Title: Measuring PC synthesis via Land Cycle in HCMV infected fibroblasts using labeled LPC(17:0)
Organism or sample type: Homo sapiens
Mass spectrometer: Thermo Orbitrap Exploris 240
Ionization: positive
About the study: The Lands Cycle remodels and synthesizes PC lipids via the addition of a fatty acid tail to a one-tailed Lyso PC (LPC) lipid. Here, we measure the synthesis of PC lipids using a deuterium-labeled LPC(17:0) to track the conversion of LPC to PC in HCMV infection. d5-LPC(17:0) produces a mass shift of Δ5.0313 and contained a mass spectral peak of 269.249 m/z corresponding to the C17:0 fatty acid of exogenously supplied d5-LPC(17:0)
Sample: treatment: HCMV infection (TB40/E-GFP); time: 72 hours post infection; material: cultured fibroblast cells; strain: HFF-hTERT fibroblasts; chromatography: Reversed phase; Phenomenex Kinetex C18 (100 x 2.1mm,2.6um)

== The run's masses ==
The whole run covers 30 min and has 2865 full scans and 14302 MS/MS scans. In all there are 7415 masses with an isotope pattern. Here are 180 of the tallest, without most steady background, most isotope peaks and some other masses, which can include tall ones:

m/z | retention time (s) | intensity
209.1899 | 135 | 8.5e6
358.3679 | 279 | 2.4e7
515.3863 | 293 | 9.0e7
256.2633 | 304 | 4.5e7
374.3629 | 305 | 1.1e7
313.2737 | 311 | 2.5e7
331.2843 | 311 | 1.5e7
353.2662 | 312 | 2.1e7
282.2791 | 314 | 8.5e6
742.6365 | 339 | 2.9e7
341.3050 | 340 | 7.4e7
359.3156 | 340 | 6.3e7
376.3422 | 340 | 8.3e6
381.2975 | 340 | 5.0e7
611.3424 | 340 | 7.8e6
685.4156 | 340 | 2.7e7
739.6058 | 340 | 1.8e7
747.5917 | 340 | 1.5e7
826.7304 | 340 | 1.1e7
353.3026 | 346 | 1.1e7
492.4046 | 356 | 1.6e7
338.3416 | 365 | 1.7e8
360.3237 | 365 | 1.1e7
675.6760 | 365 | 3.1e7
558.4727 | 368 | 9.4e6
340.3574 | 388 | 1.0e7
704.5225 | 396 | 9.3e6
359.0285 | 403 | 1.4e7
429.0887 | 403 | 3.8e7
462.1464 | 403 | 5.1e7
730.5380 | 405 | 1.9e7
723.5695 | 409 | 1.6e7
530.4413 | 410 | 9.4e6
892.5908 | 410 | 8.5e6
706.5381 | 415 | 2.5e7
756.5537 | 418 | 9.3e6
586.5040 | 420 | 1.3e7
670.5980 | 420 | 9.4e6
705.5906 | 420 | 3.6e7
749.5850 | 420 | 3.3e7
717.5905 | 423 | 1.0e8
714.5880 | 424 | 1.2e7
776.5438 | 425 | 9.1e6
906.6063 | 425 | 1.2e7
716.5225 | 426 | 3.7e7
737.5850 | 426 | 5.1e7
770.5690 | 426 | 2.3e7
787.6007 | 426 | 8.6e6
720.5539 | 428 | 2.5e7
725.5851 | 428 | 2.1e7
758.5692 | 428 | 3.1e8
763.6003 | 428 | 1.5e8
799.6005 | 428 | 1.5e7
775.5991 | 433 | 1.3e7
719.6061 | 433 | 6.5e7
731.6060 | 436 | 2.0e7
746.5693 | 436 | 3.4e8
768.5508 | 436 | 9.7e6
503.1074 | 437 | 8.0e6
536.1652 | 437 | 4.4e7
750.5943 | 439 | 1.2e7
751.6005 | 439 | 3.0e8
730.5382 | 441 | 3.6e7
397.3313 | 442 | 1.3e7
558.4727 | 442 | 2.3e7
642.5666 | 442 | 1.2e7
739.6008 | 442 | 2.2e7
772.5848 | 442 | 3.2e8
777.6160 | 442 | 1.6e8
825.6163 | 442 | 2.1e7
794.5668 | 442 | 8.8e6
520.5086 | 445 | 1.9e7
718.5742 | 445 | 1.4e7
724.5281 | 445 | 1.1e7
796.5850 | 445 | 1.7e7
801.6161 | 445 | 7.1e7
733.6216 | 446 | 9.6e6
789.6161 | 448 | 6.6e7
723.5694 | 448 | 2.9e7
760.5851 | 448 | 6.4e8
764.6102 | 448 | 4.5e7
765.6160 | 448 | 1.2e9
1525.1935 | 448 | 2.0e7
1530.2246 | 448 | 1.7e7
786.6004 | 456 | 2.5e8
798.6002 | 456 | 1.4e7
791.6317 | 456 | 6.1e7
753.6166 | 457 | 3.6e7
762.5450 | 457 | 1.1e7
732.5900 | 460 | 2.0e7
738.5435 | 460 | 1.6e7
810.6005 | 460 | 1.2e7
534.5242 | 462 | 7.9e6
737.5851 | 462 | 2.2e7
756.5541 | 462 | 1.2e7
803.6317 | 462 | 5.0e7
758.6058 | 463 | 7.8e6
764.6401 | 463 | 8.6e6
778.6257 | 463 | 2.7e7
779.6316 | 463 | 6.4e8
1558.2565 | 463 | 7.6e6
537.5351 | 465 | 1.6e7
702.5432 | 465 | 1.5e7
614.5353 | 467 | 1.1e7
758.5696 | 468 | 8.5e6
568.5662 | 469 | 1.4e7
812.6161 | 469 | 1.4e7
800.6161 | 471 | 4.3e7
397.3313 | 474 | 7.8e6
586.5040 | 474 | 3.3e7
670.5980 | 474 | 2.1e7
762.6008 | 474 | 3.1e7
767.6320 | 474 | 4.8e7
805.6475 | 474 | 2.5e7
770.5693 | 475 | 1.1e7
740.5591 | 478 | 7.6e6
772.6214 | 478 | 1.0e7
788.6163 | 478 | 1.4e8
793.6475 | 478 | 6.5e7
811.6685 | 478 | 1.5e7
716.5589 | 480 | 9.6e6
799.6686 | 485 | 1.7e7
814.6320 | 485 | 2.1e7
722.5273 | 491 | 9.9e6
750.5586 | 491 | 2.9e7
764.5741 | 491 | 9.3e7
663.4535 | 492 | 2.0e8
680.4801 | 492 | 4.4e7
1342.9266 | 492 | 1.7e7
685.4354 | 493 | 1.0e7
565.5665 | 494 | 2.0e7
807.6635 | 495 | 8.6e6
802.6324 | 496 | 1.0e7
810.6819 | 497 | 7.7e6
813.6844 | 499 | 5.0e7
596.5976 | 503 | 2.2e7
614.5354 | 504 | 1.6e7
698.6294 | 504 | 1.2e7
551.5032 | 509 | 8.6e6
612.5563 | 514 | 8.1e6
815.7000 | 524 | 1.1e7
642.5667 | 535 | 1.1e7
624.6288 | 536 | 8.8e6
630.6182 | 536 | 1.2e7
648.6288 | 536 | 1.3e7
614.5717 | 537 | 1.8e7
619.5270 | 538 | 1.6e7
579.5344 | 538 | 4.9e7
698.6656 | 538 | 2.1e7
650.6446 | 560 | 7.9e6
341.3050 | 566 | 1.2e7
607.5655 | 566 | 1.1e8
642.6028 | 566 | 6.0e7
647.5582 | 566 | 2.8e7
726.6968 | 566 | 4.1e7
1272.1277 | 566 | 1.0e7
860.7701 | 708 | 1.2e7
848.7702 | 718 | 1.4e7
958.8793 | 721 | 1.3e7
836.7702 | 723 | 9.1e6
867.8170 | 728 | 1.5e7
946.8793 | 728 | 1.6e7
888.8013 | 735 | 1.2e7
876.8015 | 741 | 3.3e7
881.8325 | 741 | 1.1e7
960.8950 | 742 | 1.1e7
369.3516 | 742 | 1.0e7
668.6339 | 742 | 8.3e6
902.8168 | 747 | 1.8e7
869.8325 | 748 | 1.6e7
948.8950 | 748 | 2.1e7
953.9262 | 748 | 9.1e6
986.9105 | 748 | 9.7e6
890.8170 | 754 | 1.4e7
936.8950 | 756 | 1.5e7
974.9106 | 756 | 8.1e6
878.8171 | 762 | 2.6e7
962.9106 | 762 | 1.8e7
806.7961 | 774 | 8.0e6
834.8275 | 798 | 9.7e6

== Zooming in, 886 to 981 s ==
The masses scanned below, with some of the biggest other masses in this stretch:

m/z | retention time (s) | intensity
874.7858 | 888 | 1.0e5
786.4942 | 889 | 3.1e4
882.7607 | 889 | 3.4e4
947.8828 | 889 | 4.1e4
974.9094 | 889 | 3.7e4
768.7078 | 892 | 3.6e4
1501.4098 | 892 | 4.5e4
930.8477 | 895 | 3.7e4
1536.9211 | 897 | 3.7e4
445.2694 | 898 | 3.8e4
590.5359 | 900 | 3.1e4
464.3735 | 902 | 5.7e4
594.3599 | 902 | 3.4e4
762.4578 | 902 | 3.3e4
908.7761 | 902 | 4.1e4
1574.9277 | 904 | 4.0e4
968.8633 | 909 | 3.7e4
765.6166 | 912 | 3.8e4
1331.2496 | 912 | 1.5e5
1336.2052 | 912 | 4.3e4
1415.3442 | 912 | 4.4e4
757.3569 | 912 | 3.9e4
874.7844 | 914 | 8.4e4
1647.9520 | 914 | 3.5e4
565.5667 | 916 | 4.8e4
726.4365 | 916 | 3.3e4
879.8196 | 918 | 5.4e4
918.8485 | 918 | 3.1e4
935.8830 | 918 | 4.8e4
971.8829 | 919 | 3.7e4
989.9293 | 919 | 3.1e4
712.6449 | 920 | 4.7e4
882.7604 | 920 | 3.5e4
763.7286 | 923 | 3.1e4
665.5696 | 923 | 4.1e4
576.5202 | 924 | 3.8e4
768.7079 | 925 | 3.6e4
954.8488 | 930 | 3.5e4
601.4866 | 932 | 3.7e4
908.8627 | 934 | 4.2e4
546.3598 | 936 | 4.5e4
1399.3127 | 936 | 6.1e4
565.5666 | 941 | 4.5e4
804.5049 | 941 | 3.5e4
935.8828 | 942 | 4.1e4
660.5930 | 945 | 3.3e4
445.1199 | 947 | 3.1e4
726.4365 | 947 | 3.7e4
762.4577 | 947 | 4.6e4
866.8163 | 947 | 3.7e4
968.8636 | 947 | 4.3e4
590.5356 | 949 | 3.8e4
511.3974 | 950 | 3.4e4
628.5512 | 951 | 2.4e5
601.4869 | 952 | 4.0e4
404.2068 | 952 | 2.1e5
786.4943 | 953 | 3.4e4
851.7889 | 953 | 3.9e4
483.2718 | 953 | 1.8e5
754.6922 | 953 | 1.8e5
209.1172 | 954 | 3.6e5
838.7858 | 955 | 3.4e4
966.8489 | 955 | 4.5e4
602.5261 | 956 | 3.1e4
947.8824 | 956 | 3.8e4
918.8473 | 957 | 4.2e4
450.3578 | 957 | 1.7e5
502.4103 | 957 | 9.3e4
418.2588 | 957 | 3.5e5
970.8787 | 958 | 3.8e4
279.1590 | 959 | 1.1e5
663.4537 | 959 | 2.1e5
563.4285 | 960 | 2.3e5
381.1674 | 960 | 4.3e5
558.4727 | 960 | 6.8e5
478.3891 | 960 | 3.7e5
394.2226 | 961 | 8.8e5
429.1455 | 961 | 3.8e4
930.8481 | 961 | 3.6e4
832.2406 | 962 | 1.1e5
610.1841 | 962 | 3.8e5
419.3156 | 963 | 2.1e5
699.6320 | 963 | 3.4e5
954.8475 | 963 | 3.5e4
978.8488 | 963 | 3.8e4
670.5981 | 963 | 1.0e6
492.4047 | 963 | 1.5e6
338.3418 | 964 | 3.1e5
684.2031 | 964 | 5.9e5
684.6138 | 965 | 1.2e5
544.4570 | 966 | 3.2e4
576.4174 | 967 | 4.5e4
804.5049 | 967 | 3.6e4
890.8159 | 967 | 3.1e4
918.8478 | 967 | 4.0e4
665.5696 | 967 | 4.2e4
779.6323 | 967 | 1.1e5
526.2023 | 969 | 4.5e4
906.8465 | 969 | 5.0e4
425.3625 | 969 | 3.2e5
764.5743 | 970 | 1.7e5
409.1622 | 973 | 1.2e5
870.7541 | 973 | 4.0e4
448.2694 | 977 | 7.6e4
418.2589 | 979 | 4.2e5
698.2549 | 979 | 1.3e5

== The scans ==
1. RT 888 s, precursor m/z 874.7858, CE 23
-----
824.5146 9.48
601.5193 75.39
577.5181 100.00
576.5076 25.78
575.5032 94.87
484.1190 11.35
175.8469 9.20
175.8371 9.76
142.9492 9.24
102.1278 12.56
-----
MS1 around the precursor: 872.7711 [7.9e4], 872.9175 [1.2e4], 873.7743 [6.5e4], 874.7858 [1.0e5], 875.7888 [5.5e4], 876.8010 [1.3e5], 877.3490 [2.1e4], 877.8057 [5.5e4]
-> Ion formula C55H104NO6+; adduct and structure open. Confidence 1.00. Class: Glycerolipids.
Peak assignments: 575.5032 C37H67O4+ | 577.5181 C37H69O4+ | 601.5193 C39H69O4+

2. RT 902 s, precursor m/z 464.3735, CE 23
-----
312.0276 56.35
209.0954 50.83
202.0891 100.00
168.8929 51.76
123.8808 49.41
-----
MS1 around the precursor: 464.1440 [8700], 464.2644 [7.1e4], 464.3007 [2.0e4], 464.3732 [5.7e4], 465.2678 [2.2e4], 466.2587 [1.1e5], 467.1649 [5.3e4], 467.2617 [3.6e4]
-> Ion formula probably C28H50NO4+. Much of the strong signal is not assigned to this ion. The spectrum may be mixed.

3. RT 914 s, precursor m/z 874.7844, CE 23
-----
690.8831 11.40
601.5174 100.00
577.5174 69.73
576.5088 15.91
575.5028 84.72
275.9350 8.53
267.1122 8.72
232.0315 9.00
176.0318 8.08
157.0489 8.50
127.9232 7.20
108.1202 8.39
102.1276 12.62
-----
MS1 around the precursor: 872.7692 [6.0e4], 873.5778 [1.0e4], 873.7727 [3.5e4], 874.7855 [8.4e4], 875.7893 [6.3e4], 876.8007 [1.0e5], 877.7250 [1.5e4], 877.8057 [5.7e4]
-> Ion formula C55H104NO6+; adduct and structure open. Confidence 1.00.
Peak assignments: 157.0489 C7H9O4+ | 575.5028 C37H67O4+ | 577.5174 C37H69O4+ | 601.5174 C39H69O4+

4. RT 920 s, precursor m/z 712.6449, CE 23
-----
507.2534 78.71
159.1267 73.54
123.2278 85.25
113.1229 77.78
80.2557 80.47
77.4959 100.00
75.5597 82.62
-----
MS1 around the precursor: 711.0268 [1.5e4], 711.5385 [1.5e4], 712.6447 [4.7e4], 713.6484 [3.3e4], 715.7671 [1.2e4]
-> Ion formula probably C43H86NO6+. Much of the strong signal is not assigned to this ion.

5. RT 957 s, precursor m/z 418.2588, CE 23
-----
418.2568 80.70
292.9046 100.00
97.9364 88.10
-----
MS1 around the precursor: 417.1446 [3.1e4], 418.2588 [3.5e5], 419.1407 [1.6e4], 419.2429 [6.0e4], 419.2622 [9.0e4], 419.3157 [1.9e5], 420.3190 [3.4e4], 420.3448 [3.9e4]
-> Ion formula probably C24H36NO5+. Another ion of the same compound would help confirm this.

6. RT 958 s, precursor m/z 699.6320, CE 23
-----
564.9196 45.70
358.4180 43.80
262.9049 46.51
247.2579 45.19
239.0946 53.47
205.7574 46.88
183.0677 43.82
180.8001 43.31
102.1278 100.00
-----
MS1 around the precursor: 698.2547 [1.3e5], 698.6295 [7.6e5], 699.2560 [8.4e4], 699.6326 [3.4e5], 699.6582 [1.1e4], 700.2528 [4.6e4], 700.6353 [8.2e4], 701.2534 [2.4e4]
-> Ion formula C42H84NO6+; adduct and structure open. What was isolated is the M+1 isotope of that ion.

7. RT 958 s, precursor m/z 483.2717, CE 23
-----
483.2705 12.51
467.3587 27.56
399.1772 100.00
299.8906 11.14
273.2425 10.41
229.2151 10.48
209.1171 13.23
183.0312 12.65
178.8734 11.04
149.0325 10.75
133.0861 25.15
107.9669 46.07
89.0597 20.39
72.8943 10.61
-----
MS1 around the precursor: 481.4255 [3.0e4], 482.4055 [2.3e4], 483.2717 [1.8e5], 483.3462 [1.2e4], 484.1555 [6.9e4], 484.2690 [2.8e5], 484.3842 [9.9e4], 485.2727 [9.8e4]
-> Not annotated.

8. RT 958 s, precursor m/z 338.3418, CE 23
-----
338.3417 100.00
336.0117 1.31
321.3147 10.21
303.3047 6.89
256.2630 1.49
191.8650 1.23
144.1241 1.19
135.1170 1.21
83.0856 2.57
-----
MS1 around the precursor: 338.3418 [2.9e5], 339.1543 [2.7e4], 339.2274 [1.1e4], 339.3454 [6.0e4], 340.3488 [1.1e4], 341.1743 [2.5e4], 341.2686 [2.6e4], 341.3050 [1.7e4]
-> A weak lead: FA 22:1 amide, C22H43NO, [M+H]+. Confidence 0.68.
Peak assignments: 83.0856 C6H11+ | 135.1170 C10H15+ | 256.2630 C16H34NO+ (loss of C6H10) | 303.3047 C22H39+ (loss of H2O + NH3) | 321.3147 C22H41O+ (loss of NH3) | 338.3417 C22H44NO+ (precursor)

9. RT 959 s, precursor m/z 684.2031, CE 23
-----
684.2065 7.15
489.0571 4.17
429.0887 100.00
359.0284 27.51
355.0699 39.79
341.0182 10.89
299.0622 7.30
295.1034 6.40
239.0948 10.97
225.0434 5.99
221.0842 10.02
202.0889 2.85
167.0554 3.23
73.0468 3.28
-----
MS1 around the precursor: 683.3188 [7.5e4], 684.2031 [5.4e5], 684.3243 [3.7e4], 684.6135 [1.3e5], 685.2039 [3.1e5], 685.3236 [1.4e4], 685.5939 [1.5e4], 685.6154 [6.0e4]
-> Likely siloxane background ion. Confidence 0.95.

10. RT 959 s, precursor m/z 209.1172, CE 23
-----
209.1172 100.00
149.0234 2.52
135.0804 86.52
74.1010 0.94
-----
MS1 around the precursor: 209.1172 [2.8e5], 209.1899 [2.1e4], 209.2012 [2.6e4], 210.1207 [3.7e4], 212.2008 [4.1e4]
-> Likely formula C12H16O3 ([M+H]+, ion C12H17O3+). Confidence 0.70.
Peak assignments: 135.0804 C9H11O+ (loss of C3H6O2) | 209.1172 C12H17O3+ (precursor)

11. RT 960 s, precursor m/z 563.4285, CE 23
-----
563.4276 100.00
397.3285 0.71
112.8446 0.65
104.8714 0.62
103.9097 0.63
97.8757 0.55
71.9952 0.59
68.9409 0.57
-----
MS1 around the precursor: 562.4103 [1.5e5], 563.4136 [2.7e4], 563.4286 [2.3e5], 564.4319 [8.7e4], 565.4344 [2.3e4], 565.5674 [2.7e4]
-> Ion formula probably C32H60NaO6+. This scan alone may not settle the call.

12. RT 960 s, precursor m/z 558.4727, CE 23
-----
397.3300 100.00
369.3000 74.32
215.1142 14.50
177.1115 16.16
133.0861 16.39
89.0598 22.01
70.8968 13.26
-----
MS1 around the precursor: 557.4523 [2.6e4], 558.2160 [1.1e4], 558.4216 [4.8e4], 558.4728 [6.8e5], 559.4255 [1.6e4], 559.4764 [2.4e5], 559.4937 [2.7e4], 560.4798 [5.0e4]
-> Ion formula probably C32H64NO6+.
Peak assignments: 369.3000 C22H41O4+ | 397.3300 C24H45O4+

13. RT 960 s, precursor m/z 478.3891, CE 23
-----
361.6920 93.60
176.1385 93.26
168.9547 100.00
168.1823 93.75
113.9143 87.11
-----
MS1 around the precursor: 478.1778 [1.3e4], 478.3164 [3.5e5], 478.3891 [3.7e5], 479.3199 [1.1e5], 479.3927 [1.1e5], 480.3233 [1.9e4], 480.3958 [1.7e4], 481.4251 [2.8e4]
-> Ion formula probably C29H52NO4+. Much of the strong signal is not assigned to this ion.

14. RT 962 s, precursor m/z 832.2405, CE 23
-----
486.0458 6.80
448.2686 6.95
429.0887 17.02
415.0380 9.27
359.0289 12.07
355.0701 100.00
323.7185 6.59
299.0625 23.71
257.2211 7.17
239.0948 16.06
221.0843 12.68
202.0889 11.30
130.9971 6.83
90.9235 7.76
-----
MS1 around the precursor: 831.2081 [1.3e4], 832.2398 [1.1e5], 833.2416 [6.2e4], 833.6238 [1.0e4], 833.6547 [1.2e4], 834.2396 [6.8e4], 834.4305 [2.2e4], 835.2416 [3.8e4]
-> Likely siloxane background ion. Confidence 0.95.

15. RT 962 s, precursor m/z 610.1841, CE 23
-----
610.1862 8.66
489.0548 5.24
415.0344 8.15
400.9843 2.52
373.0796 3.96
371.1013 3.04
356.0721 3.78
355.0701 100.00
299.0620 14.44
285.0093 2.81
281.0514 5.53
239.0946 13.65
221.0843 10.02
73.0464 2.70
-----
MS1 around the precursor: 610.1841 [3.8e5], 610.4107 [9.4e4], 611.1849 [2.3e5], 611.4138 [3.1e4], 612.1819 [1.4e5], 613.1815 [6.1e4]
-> Likely siloxane background ion. Confidence 0.95.

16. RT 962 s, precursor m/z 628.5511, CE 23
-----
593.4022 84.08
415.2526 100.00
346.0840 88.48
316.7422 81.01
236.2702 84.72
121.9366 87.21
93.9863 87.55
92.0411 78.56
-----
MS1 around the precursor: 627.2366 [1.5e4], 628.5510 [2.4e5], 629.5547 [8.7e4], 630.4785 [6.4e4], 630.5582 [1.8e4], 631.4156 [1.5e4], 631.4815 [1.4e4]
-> Ion formula probably C37H74NO6+. This scan alone may not settle the call. Much of the strong signal is not assigned to this ion.

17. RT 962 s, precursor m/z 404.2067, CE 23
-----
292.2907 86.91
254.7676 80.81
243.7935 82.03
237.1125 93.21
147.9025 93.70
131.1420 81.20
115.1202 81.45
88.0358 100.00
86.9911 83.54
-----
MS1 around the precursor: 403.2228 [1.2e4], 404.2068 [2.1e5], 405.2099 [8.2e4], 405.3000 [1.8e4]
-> Ion formula probably C22H30NO6+. This scan alone may not settle the call. Much of the strong signal is not assigned to this ion.

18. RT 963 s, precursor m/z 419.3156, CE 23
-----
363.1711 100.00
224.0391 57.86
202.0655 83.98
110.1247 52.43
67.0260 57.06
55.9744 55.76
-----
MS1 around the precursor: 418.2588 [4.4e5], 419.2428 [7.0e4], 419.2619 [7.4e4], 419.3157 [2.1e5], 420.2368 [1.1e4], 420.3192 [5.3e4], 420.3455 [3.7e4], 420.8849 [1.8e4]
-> Ion formula probably C26H43O4+. This scan alone may not settle the call. Much of the strong signal is not assigned to this ion.

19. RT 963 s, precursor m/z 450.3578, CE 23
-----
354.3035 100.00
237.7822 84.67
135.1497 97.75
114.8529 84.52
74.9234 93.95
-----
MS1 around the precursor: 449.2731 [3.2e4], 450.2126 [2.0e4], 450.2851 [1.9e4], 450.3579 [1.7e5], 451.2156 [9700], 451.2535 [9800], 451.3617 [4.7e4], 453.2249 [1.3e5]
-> Ion formula probably C27H48NO4+. Much of the strong signal is not assigned to this ion.

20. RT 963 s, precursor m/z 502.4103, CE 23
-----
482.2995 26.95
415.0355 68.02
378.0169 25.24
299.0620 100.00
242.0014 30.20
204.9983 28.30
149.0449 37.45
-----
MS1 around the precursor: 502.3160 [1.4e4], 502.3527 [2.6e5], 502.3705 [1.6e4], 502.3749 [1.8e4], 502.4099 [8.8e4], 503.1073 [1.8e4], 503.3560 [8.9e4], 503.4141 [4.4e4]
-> Likely siloxane background ion. Confidence 0.95. The spectrum may be mixed.

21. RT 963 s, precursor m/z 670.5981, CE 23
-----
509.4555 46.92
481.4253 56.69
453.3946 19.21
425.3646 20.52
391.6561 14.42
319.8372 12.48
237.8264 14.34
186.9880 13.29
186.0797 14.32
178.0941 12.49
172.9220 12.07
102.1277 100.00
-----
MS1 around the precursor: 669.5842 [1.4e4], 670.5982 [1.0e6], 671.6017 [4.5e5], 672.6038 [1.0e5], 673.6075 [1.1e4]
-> Ion formula C40H80NO6+; adduct and structure open. This scan alone may not settle the call. Confidence 0.97.
Peak assignments: 453.3946 C28H53O4+ | 481.4253 C30H57O4+ | 509.4555 C32H61O4+

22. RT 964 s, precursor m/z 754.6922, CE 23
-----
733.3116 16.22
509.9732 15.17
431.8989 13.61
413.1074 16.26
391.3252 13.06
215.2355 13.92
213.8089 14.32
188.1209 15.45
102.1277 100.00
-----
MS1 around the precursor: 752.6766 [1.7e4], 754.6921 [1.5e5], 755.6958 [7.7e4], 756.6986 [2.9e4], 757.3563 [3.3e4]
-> Ion formula probably C46H92NO6+.

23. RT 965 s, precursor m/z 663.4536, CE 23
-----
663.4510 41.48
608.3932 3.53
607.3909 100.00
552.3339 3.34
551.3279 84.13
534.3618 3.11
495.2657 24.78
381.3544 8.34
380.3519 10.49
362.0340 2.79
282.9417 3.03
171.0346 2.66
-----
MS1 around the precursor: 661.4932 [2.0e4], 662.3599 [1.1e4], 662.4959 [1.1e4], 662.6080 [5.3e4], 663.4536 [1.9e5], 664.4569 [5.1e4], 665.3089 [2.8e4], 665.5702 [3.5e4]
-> [M+H]+ of C42H63O4P, probably Tris(2,4-di-tert-butylphenyl)phosphate, CC(C)(C)c1ccc(OP(=O)(Oc2ccc(C(C)(C)C)cc2C(C)(C)C)Oc2ccc(C(C)(C)C)cc2C(C)(C)C)c(C(C)(C)C)c1. Confidence 0.78. Class: Organic phosphoric acids and derivatives.
Peak assignments: 495.2657 C30H40O4P+ | 551.3279 C34H48O4P+ | 607.3909 C38H56O4P+ (loss of C4H8) | 663.4510 C42H64O4P+ (precursor)
Ranked candidates for C42H63O4P [M+H]+: Tris(2,4-di-tert-butylphenyl)phosphate, CC(C)(C)c1ccc(OP(=O)(Oc2ccc(C(C)(C)C)cc2C(C)(C)C)Oc2ccc(C(C)(C)C)cc2C(C)(C)C)c(C(C)(C)C)c1, p=78% | none of these, p=22%

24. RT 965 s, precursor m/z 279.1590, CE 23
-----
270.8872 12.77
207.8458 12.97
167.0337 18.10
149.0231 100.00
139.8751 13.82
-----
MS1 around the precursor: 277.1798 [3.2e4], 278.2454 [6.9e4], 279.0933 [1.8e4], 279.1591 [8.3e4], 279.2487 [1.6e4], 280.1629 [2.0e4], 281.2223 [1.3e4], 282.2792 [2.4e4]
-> Likely formula C16H22O4 ([M+H]+, ion C16H23O4+). Confidence 0.86.
Peak assignments: 149.0231 C8H5O3+ | 167.0337 C8H7O4+

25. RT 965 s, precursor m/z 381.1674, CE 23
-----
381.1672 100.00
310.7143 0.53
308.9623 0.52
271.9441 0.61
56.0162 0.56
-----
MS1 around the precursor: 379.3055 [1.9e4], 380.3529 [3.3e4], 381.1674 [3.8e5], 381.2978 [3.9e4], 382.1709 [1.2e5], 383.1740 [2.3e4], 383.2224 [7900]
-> Ion formula probably C21H26NaO5+. Another ion of the same compound would help confirm this.

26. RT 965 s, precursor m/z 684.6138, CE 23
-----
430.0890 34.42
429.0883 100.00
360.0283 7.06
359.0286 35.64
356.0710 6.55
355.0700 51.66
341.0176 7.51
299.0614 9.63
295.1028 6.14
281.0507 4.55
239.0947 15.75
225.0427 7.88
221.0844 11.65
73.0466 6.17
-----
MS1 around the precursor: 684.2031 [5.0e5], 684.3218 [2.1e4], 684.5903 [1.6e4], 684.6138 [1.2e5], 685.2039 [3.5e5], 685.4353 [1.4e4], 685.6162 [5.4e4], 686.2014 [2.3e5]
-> Likely siloxane background ion. Confidence 0.95. The spectrum may be mixed.

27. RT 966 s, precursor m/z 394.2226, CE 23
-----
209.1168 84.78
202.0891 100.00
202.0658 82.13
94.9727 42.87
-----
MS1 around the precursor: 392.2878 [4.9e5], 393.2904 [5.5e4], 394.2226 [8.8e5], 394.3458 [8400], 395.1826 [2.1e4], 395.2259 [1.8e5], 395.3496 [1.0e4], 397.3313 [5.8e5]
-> Ion formula probably C21H32NO6+. Another ion of the same compound would help confirm this. Confidence 0.74.
Peak assignments: 202.0658 C15H8N+ | 209.1168 C12H17O3+

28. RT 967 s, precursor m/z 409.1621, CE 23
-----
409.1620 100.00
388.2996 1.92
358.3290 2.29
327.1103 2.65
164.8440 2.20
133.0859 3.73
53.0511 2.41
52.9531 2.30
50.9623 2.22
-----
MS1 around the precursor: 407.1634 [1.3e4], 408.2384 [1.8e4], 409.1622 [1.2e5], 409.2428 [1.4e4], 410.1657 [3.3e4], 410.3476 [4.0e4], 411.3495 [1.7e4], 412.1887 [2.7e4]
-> Ion formula probably C22H26NaO6+. Another ion of the same compound would help confirm this.

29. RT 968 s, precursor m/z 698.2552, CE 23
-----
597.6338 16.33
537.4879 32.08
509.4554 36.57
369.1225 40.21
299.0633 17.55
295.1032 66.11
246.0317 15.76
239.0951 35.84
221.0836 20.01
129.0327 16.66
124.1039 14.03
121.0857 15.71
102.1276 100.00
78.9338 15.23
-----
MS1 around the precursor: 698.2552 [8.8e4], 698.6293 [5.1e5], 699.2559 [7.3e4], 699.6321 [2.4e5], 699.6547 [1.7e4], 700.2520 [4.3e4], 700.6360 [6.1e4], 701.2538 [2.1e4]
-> Unknown. The spectrum may be mixed.

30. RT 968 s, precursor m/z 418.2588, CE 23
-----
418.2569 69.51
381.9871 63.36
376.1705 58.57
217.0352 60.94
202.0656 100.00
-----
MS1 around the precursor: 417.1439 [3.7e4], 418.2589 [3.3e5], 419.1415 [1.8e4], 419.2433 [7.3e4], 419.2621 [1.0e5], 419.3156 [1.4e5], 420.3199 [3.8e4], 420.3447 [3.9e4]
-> Ion formula probably C24H36NO5+.

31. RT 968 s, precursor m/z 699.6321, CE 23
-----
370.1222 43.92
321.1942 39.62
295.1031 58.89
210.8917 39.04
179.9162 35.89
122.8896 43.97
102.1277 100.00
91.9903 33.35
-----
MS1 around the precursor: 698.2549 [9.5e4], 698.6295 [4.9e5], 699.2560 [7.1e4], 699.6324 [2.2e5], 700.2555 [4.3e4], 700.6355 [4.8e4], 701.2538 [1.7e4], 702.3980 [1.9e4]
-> Ion formula probably C42H84NO6+. What was isolated is the M+1 isotope of that ion.

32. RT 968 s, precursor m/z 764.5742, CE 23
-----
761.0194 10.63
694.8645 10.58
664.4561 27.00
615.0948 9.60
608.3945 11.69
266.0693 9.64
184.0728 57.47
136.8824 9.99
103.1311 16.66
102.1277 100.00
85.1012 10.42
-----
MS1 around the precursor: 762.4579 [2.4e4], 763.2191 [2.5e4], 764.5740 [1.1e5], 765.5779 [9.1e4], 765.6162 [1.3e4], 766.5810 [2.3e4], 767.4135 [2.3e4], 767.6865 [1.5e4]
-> Unknown.

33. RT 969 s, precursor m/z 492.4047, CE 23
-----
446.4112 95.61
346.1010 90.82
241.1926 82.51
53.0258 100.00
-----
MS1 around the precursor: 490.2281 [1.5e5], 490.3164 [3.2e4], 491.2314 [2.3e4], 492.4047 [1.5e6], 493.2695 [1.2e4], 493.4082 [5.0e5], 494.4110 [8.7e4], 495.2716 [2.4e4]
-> Ion formula probably C30H54NO4+. This scan alone may not settle the call.

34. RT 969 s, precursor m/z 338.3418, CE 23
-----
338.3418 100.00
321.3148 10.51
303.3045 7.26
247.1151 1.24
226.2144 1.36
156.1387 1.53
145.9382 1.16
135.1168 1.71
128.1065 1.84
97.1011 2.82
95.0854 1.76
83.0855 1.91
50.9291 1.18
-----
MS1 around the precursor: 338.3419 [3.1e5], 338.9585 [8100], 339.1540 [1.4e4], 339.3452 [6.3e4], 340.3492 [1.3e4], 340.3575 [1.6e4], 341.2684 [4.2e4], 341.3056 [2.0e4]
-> A weak lead: FA 22:1 amide, C22H43NO, [M+H]+. Confidence 0.67.
Peak assignments: 83.0855 C6H11+ | 95.0854 C7H11+ | 97.1011 C7H13+ | 128.1065 C7H14NO+ | 135.1168 C10H15+ | 156.1387 C9H18NO+ | 303.3045 C22H39+ (loss of H2O + NH3) | 321.3148 C22H41O+ (loss of NH3) | 338.3418 C22H44NO+ (precursor)

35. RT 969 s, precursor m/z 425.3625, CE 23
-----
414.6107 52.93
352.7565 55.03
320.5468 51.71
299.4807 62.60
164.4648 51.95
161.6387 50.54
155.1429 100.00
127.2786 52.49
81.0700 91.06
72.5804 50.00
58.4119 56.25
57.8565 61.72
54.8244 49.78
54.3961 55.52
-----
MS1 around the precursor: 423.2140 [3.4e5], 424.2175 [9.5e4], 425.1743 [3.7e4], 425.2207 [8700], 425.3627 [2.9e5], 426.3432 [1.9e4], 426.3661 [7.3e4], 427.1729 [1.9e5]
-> Ion formula C26H49O4+; adduct and structure open. May be an in-source fragment. Much of the strong signal is not assigned to this ion.

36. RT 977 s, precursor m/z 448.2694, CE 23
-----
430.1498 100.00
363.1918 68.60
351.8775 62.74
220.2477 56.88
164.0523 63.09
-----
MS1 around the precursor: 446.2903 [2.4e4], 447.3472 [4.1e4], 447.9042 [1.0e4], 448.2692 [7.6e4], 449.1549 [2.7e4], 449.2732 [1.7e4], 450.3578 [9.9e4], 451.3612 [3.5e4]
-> Ion formula probably C25H38NO6+. Much of the strong signal is not assigned to this ion.

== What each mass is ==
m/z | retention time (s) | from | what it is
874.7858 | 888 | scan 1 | C55H104NO6+
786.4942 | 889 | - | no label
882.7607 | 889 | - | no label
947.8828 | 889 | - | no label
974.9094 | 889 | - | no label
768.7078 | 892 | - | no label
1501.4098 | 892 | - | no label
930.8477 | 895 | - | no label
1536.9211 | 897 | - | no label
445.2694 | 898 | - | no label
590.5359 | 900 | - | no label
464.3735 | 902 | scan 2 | tentatively C28H50NO4+ (the spectrum may be mixed)
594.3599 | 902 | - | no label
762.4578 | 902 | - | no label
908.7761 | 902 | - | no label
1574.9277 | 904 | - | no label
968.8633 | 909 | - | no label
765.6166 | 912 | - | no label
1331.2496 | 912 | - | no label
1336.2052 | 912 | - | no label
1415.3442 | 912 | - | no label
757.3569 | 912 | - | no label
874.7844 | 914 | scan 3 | C55H104NO6+
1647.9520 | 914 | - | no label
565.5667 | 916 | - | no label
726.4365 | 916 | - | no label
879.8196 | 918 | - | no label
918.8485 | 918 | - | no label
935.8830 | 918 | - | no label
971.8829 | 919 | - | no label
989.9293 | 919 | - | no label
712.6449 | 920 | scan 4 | tentatively C43H86NO6+ (the spectrum may be mixed)
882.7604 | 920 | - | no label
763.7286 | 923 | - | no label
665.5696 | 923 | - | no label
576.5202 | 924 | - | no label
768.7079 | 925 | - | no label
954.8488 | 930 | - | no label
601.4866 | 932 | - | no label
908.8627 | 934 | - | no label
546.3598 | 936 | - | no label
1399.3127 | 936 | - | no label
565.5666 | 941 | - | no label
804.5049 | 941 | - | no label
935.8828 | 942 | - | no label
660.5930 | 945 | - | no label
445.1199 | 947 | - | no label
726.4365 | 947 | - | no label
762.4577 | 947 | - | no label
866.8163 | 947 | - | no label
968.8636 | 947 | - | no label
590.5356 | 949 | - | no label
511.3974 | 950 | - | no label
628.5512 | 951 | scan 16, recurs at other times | tentatively C37H74NO6+ (the spectrum may be mixed) (perhaps background, or a peak's tail)
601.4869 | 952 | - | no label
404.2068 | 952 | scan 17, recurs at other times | tentatively C22H30NO6+ (the spectrum may be mixed) (perhaps background, or a peak's tail)
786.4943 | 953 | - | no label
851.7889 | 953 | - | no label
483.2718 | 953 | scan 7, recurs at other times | no label (perhaps background, or a peak's tail)
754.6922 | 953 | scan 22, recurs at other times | tentatively C46H92NO6+ (perhaps background, or a peak's tail)
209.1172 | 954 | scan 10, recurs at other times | probably C12H16O3 [M+H]+ (perhaps background, or a peak's tail)
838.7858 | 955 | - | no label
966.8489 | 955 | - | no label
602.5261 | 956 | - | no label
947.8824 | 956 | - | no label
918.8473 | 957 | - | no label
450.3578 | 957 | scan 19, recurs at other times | tentatively C27H48NO4+ (the spectrum may be mixed) (perhaps background, or a peak's tail)
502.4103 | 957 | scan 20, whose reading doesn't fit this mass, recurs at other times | no label (perhaps background, or a peak's tail)
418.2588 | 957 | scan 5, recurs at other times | tentatively C24H36NO5+ (perhaps background, or a peak's tail)
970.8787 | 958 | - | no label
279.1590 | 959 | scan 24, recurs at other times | probably C16H22O4 [M+H]+ (perhaps background, or a peak's tail)
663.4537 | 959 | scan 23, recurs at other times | likely Tris(2,4-di-tert-butylphenyl)phosphate, C42H63O4P [M+H]+, usually a lab contaminant (perhaps background, or a peak's tail)
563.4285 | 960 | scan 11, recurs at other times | tentatively C32H60NaO6+ (perhaps background, or a peak's tail)
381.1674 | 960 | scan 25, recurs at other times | tentatively C21H26NaO5+ (perhaps background, or a peak's tail)
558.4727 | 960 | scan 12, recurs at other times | tentatively C32H64NO6+ (perhaps background, or a peak's tail)
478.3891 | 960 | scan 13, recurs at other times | tentatively C29H52NO4+ (the spectrum may be mixed) (perhaps background, or a peak's tail)
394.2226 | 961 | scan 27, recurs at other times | tentatively C21H32NO6+ (perhaps background, or a peak's tail)
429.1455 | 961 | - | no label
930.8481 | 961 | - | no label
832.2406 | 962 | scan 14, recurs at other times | probably a siloxane background ion (perhaps background, or a peak's tail)
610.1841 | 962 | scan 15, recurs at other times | probably a siloxane background ion (perhaps background, or a peak's tail)
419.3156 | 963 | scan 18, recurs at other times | tentatively C26H43O4+ (the spectrum may be mixed) (perhaps background, or a peak's tail)
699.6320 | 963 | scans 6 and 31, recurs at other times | perhaps an isotope peak of C42H84NO6+ (perhaps background, or a peak's tail)
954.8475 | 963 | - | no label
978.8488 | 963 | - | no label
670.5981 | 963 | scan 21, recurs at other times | probably C40H80NO6+ (perhaps background, or a peak's tail)
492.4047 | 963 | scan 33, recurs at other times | tentatively C30H54NO4+ (perhaps background, or a peak's tail)
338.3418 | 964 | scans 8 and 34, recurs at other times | tentatively FA 22:1 amide, C22H43NO [M+H]+, usually a lab contaminant (perhaps background, or a peak's tail)
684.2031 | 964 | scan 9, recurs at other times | probably a siloxane background ion (perhaps background, or a peak's tail)
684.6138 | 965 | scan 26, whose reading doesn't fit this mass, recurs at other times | no label (perhaps background, or a peak's tail)
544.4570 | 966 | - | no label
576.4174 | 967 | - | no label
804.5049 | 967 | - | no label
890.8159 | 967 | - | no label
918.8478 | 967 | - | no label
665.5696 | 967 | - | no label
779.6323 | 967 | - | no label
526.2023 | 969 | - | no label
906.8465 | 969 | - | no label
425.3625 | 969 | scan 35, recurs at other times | probably C26H49O4+ (the spectrum may be mixed) (perhaps background, or a peak's tail)
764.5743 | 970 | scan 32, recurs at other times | no label (perhaps background, or a peak's tail)
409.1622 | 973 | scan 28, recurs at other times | tentatively C22H26NaO6+ (perhaps background, or a peak's tail)
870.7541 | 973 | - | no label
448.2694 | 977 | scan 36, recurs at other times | tentatively C25H38NO6+ (the spectrum may be mixed) (perhaps background, or a peak's tail)
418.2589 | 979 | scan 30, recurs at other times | tentatively C24H36NO5+ (perhaps background, or a peak's tail)
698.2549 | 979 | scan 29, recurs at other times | no label (perhaps background, or a peak's tail)